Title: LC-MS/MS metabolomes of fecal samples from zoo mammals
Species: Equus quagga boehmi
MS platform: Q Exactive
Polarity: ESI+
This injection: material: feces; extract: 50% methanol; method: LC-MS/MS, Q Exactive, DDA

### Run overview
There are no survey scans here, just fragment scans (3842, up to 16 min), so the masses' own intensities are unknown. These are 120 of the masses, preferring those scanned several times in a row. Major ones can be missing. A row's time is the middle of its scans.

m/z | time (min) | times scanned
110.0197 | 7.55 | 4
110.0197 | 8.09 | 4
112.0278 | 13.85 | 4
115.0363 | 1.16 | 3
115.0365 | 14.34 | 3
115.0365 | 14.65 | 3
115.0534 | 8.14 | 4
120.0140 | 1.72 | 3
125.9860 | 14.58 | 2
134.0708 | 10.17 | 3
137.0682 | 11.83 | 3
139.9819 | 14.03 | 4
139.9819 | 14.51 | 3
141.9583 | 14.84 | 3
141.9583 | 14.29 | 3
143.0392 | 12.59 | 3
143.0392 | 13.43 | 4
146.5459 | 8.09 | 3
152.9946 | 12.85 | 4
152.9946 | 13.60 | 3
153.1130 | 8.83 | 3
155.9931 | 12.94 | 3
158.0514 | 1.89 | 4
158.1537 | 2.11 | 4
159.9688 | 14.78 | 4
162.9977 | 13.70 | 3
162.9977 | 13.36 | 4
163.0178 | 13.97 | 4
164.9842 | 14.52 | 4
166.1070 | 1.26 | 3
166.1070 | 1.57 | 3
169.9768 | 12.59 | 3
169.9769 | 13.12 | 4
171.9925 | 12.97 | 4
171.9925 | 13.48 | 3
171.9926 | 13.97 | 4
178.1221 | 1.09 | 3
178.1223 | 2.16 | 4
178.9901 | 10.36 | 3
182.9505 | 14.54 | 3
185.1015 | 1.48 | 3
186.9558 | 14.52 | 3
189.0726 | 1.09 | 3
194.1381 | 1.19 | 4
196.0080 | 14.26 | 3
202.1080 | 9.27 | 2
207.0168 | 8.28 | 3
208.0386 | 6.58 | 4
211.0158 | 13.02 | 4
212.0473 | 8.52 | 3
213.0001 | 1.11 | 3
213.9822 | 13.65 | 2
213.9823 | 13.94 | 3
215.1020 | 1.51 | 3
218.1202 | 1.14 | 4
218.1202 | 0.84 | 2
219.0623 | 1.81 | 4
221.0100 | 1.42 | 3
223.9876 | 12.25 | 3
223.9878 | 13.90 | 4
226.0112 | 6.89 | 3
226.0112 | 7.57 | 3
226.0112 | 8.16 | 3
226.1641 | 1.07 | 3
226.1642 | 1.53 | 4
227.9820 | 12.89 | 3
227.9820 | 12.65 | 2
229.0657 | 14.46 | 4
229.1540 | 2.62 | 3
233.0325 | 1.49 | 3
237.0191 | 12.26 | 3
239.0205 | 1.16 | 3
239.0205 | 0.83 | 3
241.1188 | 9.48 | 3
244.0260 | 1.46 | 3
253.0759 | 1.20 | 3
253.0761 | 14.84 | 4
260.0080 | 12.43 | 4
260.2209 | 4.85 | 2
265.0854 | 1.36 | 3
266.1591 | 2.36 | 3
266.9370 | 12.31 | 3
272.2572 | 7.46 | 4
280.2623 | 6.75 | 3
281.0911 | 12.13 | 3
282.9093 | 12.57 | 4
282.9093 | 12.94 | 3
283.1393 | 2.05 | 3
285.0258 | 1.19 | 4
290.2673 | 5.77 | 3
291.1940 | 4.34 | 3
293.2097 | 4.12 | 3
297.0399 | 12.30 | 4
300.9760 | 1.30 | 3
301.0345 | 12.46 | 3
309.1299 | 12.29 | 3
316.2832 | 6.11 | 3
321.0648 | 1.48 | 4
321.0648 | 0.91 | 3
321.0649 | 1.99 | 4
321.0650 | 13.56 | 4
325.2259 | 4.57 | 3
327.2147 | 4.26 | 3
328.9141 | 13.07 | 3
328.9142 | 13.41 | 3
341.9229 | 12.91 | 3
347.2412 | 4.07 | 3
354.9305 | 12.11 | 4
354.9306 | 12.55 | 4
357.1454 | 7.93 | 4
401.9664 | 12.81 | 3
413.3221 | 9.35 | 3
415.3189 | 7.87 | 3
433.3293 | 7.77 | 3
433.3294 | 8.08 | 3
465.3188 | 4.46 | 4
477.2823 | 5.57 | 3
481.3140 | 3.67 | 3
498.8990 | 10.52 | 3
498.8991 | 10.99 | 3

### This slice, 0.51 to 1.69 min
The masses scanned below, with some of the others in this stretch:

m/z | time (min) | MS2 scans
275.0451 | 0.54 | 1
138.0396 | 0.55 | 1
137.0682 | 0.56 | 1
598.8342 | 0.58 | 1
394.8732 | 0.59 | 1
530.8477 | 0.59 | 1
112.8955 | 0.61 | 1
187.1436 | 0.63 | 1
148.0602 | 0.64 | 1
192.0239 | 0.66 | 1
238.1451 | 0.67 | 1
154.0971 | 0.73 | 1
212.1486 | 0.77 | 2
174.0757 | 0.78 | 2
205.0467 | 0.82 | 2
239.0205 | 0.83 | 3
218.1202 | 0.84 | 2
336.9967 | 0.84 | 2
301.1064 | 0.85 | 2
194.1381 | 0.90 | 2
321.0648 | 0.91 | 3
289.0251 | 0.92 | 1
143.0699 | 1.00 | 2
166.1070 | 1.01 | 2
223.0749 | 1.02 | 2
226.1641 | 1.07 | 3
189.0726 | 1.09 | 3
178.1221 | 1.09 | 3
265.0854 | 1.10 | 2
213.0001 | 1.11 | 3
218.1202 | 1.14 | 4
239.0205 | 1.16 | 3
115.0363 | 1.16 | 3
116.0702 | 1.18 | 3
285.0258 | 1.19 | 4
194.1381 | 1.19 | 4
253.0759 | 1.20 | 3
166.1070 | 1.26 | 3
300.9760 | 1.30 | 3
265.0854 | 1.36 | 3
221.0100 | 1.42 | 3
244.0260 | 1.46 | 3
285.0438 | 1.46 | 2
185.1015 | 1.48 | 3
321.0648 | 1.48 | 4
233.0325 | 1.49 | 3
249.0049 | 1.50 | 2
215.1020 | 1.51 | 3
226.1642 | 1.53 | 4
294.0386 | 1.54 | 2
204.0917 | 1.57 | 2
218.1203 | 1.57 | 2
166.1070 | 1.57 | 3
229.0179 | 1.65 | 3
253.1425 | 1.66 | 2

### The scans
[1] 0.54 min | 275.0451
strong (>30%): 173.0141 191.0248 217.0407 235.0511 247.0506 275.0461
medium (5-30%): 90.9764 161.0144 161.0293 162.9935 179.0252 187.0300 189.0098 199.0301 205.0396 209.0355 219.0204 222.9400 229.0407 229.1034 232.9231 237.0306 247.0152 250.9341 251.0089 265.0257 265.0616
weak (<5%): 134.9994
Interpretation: Probably not a sample metabolite as such: calcium adduct ion, CaC12H13NO4+.

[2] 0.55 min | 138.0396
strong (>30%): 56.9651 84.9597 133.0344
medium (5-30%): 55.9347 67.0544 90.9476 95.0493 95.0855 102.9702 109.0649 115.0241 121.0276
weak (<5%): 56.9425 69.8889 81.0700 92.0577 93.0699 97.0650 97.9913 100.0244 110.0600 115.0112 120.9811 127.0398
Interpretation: Unknown.

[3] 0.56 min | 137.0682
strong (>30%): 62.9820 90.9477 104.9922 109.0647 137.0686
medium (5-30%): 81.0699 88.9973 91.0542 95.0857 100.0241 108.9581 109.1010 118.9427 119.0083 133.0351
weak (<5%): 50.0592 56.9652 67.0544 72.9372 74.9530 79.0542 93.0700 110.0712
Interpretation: Not annotated.

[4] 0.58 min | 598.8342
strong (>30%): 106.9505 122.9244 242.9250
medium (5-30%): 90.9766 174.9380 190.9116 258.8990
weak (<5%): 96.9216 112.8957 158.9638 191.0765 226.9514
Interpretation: Reads as inorganic or metal-containing ion.

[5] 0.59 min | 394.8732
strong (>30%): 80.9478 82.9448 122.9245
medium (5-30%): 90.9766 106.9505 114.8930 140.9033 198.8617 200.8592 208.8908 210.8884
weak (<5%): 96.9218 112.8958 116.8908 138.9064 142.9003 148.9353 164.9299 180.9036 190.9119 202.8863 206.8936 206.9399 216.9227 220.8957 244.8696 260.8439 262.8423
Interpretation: Reads as inorganic or metal-containing ion.

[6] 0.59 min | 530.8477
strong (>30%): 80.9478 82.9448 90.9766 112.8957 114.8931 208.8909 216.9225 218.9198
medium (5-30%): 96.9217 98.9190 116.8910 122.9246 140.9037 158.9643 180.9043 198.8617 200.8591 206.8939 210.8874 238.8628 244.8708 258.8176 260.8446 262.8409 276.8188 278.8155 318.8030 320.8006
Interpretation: Reads as inorganic or metal-containing ion.

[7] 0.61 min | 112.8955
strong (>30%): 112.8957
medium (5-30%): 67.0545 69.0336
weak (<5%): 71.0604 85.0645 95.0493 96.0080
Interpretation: No annotation.

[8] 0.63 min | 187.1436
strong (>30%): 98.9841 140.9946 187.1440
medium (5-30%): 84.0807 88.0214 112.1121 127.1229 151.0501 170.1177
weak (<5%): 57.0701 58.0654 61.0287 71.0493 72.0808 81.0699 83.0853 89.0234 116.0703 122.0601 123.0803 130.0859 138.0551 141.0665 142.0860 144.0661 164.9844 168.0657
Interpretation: Ion formula C9H19N2O2+; adduct and structure open. A better scan would help confirm this.

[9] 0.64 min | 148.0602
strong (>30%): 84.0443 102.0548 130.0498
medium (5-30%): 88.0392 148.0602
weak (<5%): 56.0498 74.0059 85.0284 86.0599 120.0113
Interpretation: Putatively glutamic acid (C5H9NO4, [M+H]+): NC(CCC(=O)O)C(=O)O. Compound class: Organic acids and derivatives > Carboxylic acids and derivatives.
Peaks: 56.0498: C3H6N+ loss of C2H4O4; 84.0443: C4H6NO+ loss of CH2O2 + H2O; 85.0284: C4H5O2+ loss of CH5NO2; 102.0548: C4H8NO2+ loss of CH2O2; 130.0498: C5H8NO3+ loss of H2O; 148.0602: precursor

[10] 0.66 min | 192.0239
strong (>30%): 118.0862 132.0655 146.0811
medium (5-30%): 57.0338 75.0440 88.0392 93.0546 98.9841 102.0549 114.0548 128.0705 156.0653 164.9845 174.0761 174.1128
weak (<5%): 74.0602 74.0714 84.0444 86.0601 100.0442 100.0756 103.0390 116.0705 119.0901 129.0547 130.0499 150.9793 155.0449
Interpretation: Appears at about the same time as scan 9, and the two masses fit one molecule, C5H9NO4, as [M+H]+ there and [M+2Na-H]+ here. Going by this scan only: Unknown.

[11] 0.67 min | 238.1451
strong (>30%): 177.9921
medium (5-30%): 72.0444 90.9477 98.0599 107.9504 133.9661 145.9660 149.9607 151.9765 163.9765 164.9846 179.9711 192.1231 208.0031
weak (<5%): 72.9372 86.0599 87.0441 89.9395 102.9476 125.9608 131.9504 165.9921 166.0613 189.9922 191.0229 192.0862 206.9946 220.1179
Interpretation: Low-mass fragments fit 98.0599 C5H8NO+, 72.0444 C3H6NO+.

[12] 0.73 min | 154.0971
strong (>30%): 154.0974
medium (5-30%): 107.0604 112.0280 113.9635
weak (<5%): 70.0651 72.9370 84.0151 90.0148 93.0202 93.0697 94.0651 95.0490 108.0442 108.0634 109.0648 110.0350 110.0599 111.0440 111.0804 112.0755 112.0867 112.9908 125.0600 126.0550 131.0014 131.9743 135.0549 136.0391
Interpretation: Best ion formula, uncertain: C7H12N3O+. A better scan would help confirm this.

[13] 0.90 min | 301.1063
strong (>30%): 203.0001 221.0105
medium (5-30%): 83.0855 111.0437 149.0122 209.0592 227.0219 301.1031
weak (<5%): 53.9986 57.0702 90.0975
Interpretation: Low-mass fragments fit 111.0437 C6H7O2+, 83.0855 C6H11+.

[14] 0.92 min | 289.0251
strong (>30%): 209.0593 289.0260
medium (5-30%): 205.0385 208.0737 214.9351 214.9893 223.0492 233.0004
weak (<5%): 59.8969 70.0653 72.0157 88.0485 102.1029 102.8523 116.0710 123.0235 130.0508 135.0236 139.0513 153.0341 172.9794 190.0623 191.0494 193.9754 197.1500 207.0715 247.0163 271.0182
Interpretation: Losses from the precursor: HPO3 to 209.0593. Formula candidates: C15H10ClO4+, score 0.18.

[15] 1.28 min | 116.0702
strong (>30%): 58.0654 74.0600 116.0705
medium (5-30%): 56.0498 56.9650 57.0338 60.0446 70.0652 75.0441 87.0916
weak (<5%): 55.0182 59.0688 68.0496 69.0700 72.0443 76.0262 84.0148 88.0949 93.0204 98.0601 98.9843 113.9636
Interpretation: Likely formula C5H9NO2 ([M+H]+, ion C5H10NO2+).
Peaks: 56.0498: C3H6N+ loss of C2H4O2; 57.0338: C3H5O+ loss of C2H5NO; 58.0654: C3H8N+ loss of C2H2O2; 60.0446: C2H6NO+ loss of C3H4O; 68.0496: C4H6N+ loss of CH4O2; 70.0652: C4H8N+ loss of CH2O2; 72.0443: C3H6NO+ loss of C2H4O; 74.0600: C3H8NO+ loss of C2H2O; 75.0441: C3H7O2+ loss of C2H3N; 98.0601: C5H8NO+ loss of H2O; 116.0705: precursor

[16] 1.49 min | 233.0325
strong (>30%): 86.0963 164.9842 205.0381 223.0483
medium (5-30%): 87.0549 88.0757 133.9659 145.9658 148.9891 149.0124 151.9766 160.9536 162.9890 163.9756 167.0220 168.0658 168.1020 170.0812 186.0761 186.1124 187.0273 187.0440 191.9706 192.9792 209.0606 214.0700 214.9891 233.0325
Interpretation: Probably not a sample metabolite as such: iron adduct ion, FeC5H13N4O3+.

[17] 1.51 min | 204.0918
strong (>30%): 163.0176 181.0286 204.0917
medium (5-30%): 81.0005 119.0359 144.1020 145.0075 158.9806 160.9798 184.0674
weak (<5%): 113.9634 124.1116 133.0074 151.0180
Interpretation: Low-mass fragments fit 144.1020 C7H14NO2+, 124.1116 C8H14N+.

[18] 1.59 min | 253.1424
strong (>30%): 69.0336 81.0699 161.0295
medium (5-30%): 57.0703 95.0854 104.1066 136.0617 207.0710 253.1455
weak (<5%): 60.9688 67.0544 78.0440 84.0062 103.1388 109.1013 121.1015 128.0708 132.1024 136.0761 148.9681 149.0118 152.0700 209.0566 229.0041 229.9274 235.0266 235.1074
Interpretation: Best ion formula, uncertain: C14H21O4+. This spectrum alone may not be enough to confirm it.
Peaks: 57.0703: C4H9+; 67.0544: C5H7+; 69.0336: C4H5O+; 81.0699: C6H9+; 95.0854: C7H11+; 253.1455: precursor

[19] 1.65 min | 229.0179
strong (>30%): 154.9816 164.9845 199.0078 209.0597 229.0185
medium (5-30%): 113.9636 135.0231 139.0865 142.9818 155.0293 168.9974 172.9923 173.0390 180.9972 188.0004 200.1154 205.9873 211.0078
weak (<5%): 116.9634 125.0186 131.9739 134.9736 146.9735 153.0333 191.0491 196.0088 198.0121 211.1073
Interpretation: Losses from the precursor: H2O to 211.0078, CH2O to 199.0078.

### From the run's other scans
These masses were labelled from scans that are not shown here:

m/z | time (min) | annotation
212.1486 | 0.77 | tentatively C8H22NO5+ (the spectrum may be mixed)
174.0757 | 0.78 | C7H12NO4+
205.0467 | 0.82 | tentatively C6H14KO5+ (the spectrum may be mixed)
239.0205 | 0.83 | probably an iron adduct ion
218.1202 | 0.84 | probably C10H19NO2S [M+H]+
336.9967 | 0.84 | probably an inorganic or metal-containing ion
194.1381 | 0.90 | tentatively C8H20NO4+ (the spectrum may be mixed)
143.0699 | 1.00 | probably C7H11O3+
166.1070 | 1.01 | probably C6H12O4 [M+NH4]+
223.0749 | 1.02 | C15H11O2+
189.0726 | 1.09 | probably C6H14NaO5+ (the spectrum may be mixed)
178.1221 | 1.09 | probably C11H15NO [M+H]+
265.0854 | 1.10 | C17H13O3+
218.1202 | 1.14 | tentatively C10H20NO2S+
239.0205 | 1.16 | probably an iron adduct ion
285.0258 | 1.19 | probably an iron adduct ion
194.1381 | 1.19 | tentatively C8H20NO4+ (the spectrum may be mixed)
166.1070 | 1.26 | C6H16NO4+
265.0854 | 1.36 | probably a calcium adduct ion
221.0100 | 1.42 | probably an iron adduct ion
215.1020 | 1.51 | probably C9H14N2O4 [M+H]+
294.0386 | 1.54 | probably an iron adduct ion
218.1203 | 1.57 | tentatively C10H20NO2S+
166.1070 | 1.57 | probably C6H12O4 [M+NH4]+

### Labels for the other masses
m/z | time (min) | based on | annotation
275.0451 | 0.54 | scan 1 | probably a calcium adduct ion
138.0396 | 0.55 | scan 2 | no label
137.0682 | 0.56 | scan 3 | no label
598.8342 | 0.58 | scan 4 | probably an inorganic or metal-containing ion
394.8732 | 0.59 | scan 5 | probably an inorganic or metal-containing ion
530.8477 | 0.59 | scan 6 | probably an inorganic or metal-containing ion
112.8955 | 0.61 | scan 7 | no label
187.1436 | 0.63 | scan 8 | probably C9H19N2O2+
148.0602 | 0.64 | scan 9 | putatively glutamic acid, C5H9NO4 [M+H]+
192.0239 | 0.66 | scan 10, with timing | probably [M+2Na-H]+ of the molecule that gives 148.0602 (putatively glutamic acid)
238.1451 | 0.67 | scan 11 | no label
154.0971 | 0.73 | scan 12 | tentatively C7H12N3O+
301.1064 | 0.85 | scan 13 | no label
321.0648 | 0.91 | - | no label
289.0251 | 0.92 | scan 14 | no label
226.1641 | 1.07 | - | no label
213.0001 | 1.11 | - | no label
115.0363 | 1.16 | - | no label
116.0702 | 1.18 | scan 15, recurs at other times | probably C5H9NO2 [M+H]+ (perhaps background, or a peak's tail)
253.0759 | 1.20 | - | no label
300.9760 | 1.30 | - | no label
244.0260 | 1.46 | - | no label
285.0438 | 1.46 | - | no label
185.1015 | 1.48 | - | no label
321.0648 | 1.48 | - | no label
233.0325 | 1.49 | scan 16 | probably an iron adduct ion
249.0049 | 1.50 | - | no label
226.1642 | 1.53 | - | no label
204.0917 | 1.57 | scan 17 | no label
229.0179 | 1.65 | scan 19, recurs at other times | no label (perhaps background, or a peak's tail)
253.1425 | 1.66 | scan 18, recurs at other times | tentatively C14H21O4+ (perhaps background, or a peak's tail)

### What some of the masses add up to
- At 0.64 min, 2 masses probably come from one molecule, putatively glutamic acid (C5H9NO4): 148.0602 [M+H]+ and 192.0239 [M+2Na-H]+.